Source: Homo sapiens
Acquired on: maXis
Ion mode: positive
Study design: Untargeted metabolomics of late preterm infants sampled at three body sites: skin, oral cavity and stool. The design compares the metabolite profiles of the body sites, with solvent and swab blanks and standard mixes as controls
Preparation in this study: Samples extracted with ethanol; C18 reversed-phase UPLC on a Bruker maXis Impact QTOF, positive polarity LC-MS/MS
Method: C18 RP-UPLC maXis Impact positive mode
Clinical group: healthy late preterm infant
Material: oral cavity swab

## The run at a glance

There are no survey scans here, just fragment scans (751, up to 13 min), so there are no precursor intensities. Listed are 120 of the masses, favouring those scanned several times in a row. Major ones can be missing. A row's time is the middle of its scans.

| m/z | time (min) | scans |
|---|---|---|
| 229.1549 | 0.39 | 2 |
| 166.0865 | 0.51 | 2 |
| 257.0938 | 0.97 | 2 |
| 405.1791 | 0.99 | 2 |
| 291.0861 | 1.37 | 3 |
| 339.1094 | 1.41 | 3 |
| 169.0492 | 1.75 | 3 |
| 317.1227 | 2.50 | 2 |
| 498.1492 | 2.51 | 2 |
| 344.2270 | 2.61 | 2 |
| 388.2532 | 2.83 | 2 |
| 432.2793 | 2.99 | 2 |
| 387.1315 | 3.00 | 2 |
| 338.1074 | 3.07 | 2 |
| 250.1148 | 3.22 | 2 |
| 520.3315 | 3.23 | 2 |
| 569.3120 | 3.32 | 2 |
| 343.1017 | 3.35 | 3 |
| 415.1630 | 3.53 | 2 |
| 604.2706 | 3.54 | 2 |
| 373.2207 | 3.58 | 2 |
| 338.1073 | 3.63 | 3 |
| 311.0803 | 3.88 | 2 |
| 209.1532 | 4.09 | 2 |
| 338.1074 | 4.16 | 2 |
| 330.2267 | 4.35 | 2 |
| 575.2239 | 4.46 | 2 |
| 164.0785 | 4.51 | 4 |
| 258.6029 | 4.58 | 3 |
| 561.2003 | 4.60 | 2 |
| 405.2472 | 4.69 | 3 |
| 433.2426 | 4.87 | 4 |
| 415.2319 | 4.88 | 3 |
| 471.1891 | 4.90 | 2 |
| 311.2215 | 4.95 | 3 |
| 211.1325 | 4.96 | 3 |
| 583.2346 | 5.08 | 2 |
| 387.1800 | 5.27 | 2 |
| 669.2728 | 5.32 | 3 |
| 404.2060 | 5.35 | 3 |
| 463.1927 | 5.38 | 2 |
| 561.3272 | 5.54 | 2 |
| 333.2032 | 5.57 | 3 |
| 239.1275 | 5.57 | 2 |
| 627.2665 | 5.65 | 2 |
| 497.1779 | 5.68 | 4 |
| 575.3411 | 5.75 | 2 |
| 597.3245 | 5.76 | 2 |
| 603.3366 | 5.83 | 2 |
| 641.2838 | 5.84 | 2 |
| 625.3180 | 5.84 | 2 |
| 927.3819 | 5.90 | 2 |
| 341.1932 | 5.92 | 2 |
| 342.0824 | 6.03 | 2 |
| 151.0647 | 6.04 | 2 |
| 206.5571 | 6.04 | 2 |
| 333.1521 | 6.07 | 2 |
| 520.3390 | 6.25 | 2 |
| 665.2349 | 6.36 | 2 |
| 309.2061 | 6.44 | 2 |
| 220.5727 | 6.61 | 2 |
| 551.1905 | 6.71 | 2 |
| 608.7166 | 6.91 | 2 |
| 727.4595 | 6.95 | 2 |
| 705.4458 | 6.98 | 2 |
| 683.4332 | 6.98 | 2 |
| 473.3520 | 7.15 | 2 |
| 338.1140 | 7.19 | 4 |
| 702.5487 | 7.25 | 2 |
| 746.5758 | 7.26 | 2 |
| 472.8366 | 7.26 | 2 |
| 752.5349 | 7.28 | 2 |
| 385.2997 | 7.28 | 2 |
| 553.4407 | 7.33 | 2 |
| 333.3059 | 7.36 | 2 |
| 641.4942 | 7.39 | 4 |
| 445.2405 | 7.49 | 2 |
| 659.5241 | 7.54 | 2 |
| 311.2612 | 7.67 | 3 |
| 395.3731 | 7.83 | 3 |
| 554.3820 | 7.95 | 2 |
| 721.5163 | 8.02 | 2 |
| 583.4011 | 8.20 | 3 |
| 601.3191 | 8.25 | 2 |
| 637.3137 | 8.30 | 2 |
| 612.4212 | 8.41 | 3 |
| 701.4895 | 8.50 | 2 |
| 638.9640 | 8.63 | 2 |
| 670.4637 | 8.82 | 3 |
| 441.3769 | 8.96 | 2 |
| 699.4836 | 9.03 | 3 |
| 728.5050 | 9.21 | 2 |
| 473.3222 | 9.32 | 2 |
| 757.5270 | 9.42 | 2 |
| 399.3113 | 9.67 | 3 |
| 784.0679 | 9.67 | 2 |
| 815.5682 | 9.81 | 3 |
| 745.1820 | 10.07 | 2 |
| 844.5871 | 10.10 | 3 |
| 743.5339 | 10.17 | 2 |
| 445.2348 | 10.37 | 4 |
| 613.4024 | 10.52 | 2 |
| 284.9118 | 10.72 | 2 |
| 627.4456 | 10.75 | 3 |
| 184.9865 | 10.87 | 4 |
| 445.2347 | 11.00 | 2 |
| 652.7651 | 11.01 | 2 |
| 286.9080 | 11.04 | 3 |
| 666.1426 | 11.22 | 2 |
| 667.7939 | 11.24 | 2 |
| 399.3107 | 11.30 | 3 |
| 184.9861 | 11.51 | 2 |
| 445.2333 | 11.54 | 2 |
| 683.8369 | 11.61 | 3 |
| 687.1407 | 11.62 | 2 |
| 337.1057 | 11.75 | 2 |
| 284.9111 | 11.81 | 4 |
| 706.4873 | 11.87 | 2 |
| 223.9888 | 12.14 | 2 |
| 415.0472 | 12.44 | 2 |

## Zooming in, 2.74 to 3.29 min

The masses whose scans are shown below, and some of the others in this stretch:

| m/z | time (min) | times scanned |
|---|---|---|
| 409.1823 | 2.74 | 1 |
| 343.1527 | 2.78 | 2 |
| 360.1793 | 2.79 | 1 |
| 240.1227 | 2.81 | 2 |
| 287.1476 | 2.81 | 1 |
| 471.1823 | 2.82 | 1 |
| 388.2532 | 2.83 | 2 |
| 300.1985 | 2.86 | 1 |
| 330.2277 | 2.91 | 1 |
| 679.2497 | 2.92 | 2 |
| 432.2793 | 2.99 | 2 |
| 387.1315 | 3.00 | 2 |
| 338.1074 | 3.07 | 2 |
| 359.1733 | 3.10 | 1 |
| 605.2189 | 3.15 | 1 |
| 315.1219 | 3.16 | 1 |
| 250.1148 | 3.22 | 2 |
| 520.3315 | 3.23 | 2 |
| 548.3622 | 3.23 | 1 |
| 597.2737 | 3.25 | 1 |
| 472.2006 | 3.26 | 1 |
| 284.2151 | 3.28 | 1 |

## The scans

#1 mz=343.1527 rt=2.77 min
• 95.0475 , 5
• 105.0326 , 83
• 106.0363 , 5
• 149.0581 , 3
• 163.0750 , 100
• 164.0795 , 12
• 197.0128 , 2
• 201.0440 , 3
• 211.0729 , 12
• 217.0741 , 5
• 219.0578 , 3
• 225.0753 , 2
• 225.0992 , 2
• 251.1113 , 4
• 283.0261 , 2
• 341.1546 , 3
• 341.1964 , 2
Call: Tentatively Di(propylene glycol) dibenzoate, CC(COCC(C)OC(=O)c1ccccc1)OC(=O)c1ccccc1 (C20H22O5, [M+H]+). Confidence 0.60. Likely class: Benzene and substituted derivatives.
Possible structures for C20H22O5 [M+H]+ (probability): Di(propylene glycol) dibenzoate, CC(COCC(C)OC(=O)c1ccccc1)OC(=O)c1ccccc1, p=0.60 | 2-(2-benzoyloxypropoxy)propyl benzoate, CC(COC(=O)c1ccccc1)OCC(C)OC(=O)c1ccccc1, p=0.11 | 3-(3-benzoyloxypropoxy)propyl benzoate, O=C(OCCCOCCCOC(=O)c1ccccc1)c1ccccc1, p=0.10 | 2-(1-benzoyloxypropan-2-yloxy)propyl benzoate, CC(COC(=O)c1ccccc1)OC(C)COC(=O)c1ccccc1, p=0.09 | something else, p=0.10
Annotated peaks: 95.0475 = C6H7O+ | 105.0326 = C7H5O+ | 163.0750 = C10H11O2+ | 211.0729 = C14H11O2+

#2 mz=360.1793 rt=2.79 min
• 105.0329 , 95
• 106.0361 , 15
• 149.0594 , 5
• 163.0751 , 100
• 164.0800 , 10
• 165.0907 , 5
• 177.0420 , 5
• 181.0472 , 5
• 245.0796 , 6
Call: Tentatively Di(propylene glycol) dibenzoate, CC(COCC(C)OC(=O)c1ccccc1)OC(=O)c1ccccc1 (C20H22O5, [M+NH4]+). Confidence 0.62.
Possible structures for C20H22O5 [M+NH4]+ (probability): Di(propylene glycol) dibenzoate, CC(COCC(C)OC(=O)c1ccccc1)OC(=O)c1ccccc1, p=0.62 | 2-(2-benzoyloxypropoxy)propyl benzoate, CC(COC(=O)c1ccccc1)OCC(C)OC(=O)c1ccccc1, p=0.14 | 2-(1-benzoyloxypropan-2-yloxy)propyl benzoate, CC(COC(=O)c1ccccc1)OC(C)COC(=O)c1ccccc1, p=0.06 | 3-(3-benzoyloxypropoxy)propyl benzoate, O=C(OCCCOCCCOC(=O)c1ccccc1)c1ccccc1, p=0.04 | something else, p=0.14
Annotated peaks: 105.0329 = C7H5O+ | 149.0594 = C9H9O2+ | 163.0751 = C10H11O2+ | 165.0907 = C10H13O2+ | 181.0472 = C9H9O4+ | 245.0796 = C14H13O4+

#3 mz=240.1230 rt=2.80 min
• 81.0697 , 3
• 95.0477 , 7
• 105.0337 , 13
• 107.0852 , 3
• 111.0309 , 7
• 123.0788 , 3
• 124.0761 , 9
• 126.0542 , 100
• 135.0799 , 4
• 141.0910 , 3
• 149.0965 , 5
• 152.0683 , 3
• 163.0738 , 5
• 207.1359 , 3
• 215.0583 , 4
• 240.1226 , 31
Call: Likely formula C12H17NO4 ([M+H]+, ion C12H18NO4+). Confidence 0.73.
Annotated peaks: 95.0477 = C6H7O+ | 105.0337 = C7H5O+ | 124.0761 = C7H10NO+ | 126.0542 = C6H8NO2+ | 135.0799 = C9H11O+ | 149.0965 = C10H13O+ (loss of C2H5NO3) | 163.0738 = C10H11O2+ (loss of C2H7NO2) | 240.1226 = C12H18NO4+ (precursor)

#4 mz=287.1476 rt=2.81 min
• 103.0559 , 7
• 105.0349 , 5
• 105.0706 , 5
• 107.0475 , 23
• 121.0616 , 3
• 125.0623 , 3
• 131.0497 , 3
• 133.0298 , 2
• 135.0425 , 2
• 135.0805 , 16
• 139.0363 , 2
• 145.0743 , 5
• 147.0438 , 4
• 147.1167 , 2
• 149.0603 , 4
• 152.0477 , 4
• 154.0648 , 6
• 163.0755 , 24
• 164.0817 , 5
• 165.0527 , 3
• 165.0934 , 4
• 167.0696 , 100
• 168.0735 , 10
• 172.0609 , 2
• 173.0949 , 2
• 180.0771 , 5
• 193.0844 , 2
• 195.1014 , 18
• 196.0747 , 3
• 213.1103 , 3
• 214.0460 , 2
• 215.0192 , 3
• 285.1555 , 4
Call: Tentatively COc1cc(CCCO)cc(OC)c1OC(CO)CO (C14H22O6, [M+H]+). Confidence 0.64.
Possible structures for C14H22O6 [M+H]+ (probability): COc1cc(CCCO)cc(OC)c1OC(CO)CO, p=0.64 | something else, p=0.36
Annotated peaks: 105.0349 = C7H5O+ | 105.0706 = C8H9+ | 107.0475 = C7H7O+ | 135.0805 = C9H11O+ | 167.0696 = C9H11O3+ | 195.1014 = C11H15O3+ (loss of C3H8O3)

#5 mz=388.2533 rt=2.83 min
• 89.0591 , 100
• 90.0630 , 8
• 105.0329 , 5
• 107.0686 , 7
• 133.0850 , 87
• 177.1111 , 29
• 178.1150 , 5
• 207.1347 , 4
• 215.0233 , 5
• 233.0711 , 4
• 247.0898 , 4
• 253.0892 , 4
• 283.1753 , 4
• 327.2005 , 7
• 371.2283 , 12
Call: [M+NH4]+ of C16H34O9, probably Octaethylene glycol, OCCOCCOCCOCCOCCOCCOCCOCCO. Confidence 0.88.
Possible structures for C16H34O9 [M+NH4]+ (probability): Octaethylene glycol, OCCOCCOCCOCCOCCOCCOCCOCCO, p=0.88 | something else, p=0.12
Annotated peaks: 89.0591 = C4H9O2+ (piece *CCOCCO) | 105.0329 = C7H5O+ | 107.0686 = C4H11O3+ (piece *OCCOCCO) | 133.0850 = C6H13O3+ (piece *CCOCCOCCO) | 177.1111 = C8H17O4+ (piece *CCOCCOCCOCCO) | 283.1753 = C12H27O7+ (piece *OCCOCCOCCOCCOCCOCCO) | 327.2005 = C14H31O8+ (piece *OCCOCCOCCOCCOCCOCCOCCO) | 371.2283 = C16H35O9+ (loss of NH3)

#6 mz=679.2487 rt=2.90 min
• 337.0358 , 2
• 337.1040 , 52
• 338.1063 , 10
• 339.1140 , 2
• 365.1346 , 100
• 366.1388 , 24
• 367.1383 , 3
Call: Formula candidates: C29H43O18+ 0.18.

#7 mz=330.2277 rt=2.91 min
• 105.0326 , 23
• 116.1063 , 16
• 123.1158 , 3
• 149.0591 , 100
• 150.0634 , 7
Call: Ion formula probably C17H32NO5+. This spectrum alone may not be enough to confirm it. Confidence 0.64.
Annotated peaks: 105.0326 = C7H5O+ | 149.0591 = C9H9O2+

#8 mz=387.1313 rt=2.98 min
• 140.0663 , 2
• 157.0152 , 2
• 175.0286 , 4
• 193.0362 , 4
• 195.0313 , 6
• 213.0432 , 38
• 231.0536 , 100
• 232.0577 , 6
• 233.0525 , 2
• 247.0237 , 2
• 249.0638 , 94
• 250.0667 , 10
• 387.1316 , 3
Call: Formula candidates: C18H19N4O6+ 0.16; C21H18F3N2O2+ 0.09.

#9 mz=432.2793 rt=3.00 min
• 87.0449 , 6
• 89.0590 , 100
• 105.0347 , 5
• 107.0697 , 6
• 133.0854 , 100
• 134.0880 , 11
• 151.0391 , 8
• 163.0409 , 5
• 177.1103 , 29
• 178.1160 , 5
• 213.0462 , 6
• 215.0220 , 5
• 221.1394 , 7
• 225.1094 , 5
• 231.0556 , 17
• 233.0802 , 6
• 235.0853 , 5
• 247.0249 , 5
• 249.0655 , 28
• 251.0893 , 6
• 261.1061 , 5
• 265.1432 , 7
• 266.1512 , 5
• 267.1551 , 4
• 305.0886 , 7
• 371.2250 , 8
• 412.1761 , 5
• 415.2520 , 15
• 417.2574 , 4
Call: [M+NH4]+ of C18H38O10, probably Nonaethylene glycol, OCCOCCOCCOCCOCCOCCOCCOCCOCCO. Confidence 0.83.
Possible structures for C18H38O10 [M+NH4]+ (probability): Nonaethylene glycol, OCCOCCOCCOCCOCCOCCOCCOCCOCCO, p=0.83 | something else, p=0.17
Annotated peaks: 87.0449 = C4H7O2+ | 89.0590 = C4H9O2+ (piece *CCOCCO) | 105.0347 = C7H5O+ | 107.0697 = C4H11O3+ (piece *OCCOCCO) | 133.0854 = C6H13O3+ (piece *CCOCCOCCO) | 151.0391 = C8H7O3+ | 177.1103 = C8H17O4+ (piece *CCOCCOCCOCCO) | 221.1394 = C10H21O5+ (piece *CCOCCOCCOCCOCCO) | 225.1094 = C12H17O4+ | 371.2250 = C16H35O9+ (piece *OCCOCCOCCOCCOCCOCCOCCOCCO) | 415.2520 = C18H39O10+ (loss of NH3)

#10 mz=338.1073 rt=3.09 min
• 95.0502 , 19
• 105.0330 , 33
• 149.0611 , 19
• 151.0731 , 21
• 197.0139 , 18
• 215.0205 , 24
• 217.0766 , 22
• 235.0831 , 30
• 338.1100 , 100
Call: Ion formula probably C18H18NaO5+. What was isolated is the M+1 isotope of that ion.

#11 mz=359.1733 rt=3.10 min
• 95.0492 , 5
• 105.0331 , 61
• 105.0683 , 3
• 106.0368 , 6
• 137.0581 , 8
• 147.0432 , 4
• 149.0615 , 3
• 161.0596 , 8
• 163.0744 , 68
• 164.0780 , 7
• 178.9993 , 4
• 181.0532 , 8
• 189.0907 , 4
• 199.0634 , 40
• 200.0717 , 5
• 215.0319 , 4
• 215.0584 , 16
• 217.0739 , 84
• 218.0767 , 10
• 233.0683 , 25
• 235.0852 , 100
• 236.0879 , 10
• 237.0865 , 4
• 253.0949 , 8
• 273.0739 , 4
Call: Formula candidates: C18H23N4O4+ 0.10.

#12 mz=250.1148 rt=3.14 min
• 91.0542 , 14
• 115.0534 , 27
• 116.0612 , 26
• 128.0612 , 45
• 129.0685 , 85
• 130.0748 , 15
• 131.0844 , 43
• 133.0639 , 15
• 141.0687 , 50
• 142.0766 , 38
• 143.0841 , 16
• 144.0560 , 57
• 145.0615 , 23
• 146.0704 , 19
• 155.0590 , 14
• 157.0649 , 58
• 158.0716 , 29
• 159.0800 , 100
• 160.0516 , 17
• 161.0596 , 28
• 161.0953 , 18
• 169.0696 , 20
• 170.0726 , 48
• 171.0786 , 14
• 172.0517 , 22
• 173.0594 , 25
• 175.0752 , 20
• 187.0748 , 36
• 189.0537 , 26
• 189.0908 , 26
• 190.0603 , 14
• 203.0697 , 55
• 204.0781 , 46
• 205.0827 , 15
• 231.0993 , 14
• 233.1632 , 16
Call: Ion formula probably C14H17O4+. What was isolated is the M+1 isotope of that ion. Confidence 0.88.

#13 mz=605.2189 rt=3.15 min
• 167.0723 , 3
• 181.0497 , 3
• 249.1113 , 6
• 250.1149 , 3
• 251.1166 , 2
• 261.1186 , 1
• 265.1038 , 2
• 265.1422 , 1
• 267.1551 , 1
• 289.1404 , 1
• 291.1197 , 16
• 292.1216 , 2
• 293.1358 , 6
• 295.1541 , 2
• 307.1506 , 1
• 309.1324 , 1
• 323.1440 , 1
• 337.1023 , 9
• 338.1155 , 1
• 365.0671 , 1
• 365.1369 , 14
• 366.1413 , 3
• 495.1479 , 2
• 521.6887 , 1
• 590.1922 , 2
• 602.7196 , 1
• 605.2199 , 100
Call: Likely formula C28H38O13 ([M+Na]+, ion C28H38NaO13+). This scan alone may not settle the call. Confidence 0.87.
Annotated peaks: 181.0497 = C9H9O4+ | 267.1551 = C13H24NaO4+ | 337.1023 = C18H18NaO5+ | 605.2199 = C28H38NaO13+ (precursor)

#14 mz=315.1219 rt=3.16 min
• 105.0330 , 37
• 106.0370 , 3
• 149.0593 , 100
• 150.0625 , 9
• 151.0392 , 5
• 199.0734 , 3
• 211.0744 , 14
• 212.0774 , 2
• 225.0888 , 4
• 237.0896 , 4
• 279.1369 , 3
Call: Tentatively Diethylene glycol dibenzoate, O=C(OCCOCCOC(=O)c1ccccc1)c1ccccc1 (C18H18O5, [M+H]+). This scan alone may not settle the call. Confidence 0.65.
Possible structures for C18H18O5 [M+H]+ (probability): Diethylene glycol dibenzoate, O=C(OCCOCCOC(=O)c1ccccc1)c1ccccc1, p=0.65 | something else, p=0.35
Annotated peaks: 105.0330 = C7H5O+ | 149.0593 = C9H9O2+ | 151.0392 = C8H7O3+ | 211.0744 = C14H11O2+

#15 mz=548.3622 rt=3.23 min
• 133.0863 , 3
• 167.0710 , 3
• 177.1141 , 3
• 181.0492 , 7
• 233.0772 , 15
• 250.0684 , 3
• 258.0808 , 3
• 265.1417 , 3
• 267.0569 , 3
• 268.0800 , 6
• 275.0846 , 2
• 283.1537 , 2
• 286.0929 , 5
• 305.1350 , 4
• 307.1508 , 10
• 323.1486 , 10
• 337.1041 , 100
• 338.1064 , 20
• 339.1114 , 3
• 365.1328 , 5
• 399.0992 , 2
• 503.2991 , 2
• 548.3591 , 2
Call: Composition C24H54NO12+; not identified further. This scan alone may not settle the call. Some main peaks are unassigned, so the spectrum may be mixed.

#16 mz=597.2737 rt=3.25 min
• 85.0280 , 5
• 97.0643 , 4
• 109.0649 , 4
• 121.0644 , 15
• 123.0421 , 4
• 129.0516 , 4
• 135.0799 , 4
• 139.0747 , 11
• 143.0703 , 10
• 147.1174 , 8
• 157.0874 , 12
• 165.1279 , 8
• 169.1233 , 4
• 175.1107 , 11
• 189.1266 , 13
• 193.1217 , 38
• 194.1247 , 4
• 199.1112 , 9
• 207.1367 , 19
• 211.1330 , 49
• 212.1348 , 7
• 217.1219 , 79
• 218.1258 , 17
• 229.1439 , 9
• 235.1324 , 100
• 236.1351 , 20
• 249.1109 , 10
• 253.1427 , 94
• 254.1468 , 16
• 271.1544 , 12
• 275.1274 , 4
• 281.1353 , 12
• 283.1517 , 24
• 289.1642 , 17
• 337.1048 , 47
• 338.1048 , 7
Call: Likely formula C26H44O15 ([M+H]+, ion C26H45O15+). This scan alone may not settle the call. Confidence 0.86.
Annotated peaks: 85.0280 = C4H5O2+ | 97.0643 = C6H9O+ | 109.0649 = C7H9O+ | 121.0644 = C8H9O+ | 135.0799 = C9H11O+ | 139.0747 = C8H11O2+ | 143.0703 = C7H11O3+ | 147.1174 = C11H15+ | 157.0874 = C8H13O3+ | 165.1279 = C11H17O+ | 169.1233 = C10H17O2+ | 175.1107 = C12H15O+ | 189.1266 = C13H17O+ | 193.1217 = C12H17O2+ | 199.1112 = C14H15O+ | 207.1367 = C13H19O2+ | 211.1330 = C12H19O3+ | 217.1219 = C14H17O2+ | 229.1439 = C12H21O4+ | 235.1324 = C14H19O3+ | 249.1109 = C14H17O4+ | 253.1427 = C14H21O4+ | 271.1544 = C14H23O5+ | 275.1274 = C16H19O4+ | 281.1353 = C15H21O5+ | 283.1517 = C15H23O5+ | 289.1642 = C14H25O6+

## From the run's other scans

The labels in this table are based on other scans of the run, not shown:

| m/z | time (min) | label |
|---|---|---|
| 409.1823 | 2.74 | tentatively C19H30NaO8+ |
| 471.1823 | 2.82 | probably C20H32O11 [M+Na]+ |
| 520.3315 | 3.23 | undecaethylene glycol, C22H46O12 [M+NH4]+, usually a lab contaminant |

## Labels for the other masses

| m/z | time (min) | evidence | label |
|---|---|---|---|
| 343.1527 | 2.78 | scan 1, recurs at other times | tentatively Di(propylene glycol) dibenzoate, C20H22O5 [M+H]+, usually a lab contaminant (perhaps background, or a peak's tail) |
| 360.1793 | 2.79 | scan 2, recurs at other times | tentatively Di(propylene glycol) dibenzoate, C20H22O5 [M+NH4]+, usually a lab contaminant (perhaps background, or a peak's tail) |
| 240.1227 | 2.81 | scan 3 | probably C12H17NO4 [M+H]+ |
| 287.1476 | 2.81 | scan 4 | tentatively COc1cc(CCCO)cc(OC)c1OC(CO)CO, C14H22O6 [M+H]+ |
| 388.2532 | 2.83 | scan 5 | likely Octaethylene glycol, C16H34O9 [M+NH4]+, usually a lab contaminant |
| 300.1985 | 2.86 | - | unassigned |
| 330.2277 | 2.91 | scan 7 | tentatively C17H32NO5+ |
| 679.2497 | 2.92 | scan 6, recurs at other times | unassigned (perhaps background, or a peak's tail) |
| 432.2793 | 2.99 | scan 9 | likely Nonaethylene glycol, C18H38O10 [M+NH4]+, usually a lab contaminant |
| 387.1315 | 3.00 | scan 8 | unassigned |
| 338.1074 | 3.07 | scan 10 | perhaps an isotope peak of C18H18NaO5+ |
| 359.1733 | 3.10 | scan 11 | unassigned |
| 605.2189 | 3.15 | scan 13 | probably C28H38O13 [M+Na]+ |
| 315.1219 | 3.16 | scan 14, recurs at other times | tentatively Diethylene glycol dibenzoate, C18H18O5 [M+H]+, usually a lab contaminant (perhaps background, or a peak's tail) |
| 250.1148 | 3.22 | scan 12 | perhaps an isotope peak of C14H17O4+ |
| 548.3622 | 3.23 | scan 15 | probably C24H54NO12+ (the spectrum may be mixed) |
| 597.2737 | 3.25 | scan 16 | probably C26H44O15 [M+H]+ |
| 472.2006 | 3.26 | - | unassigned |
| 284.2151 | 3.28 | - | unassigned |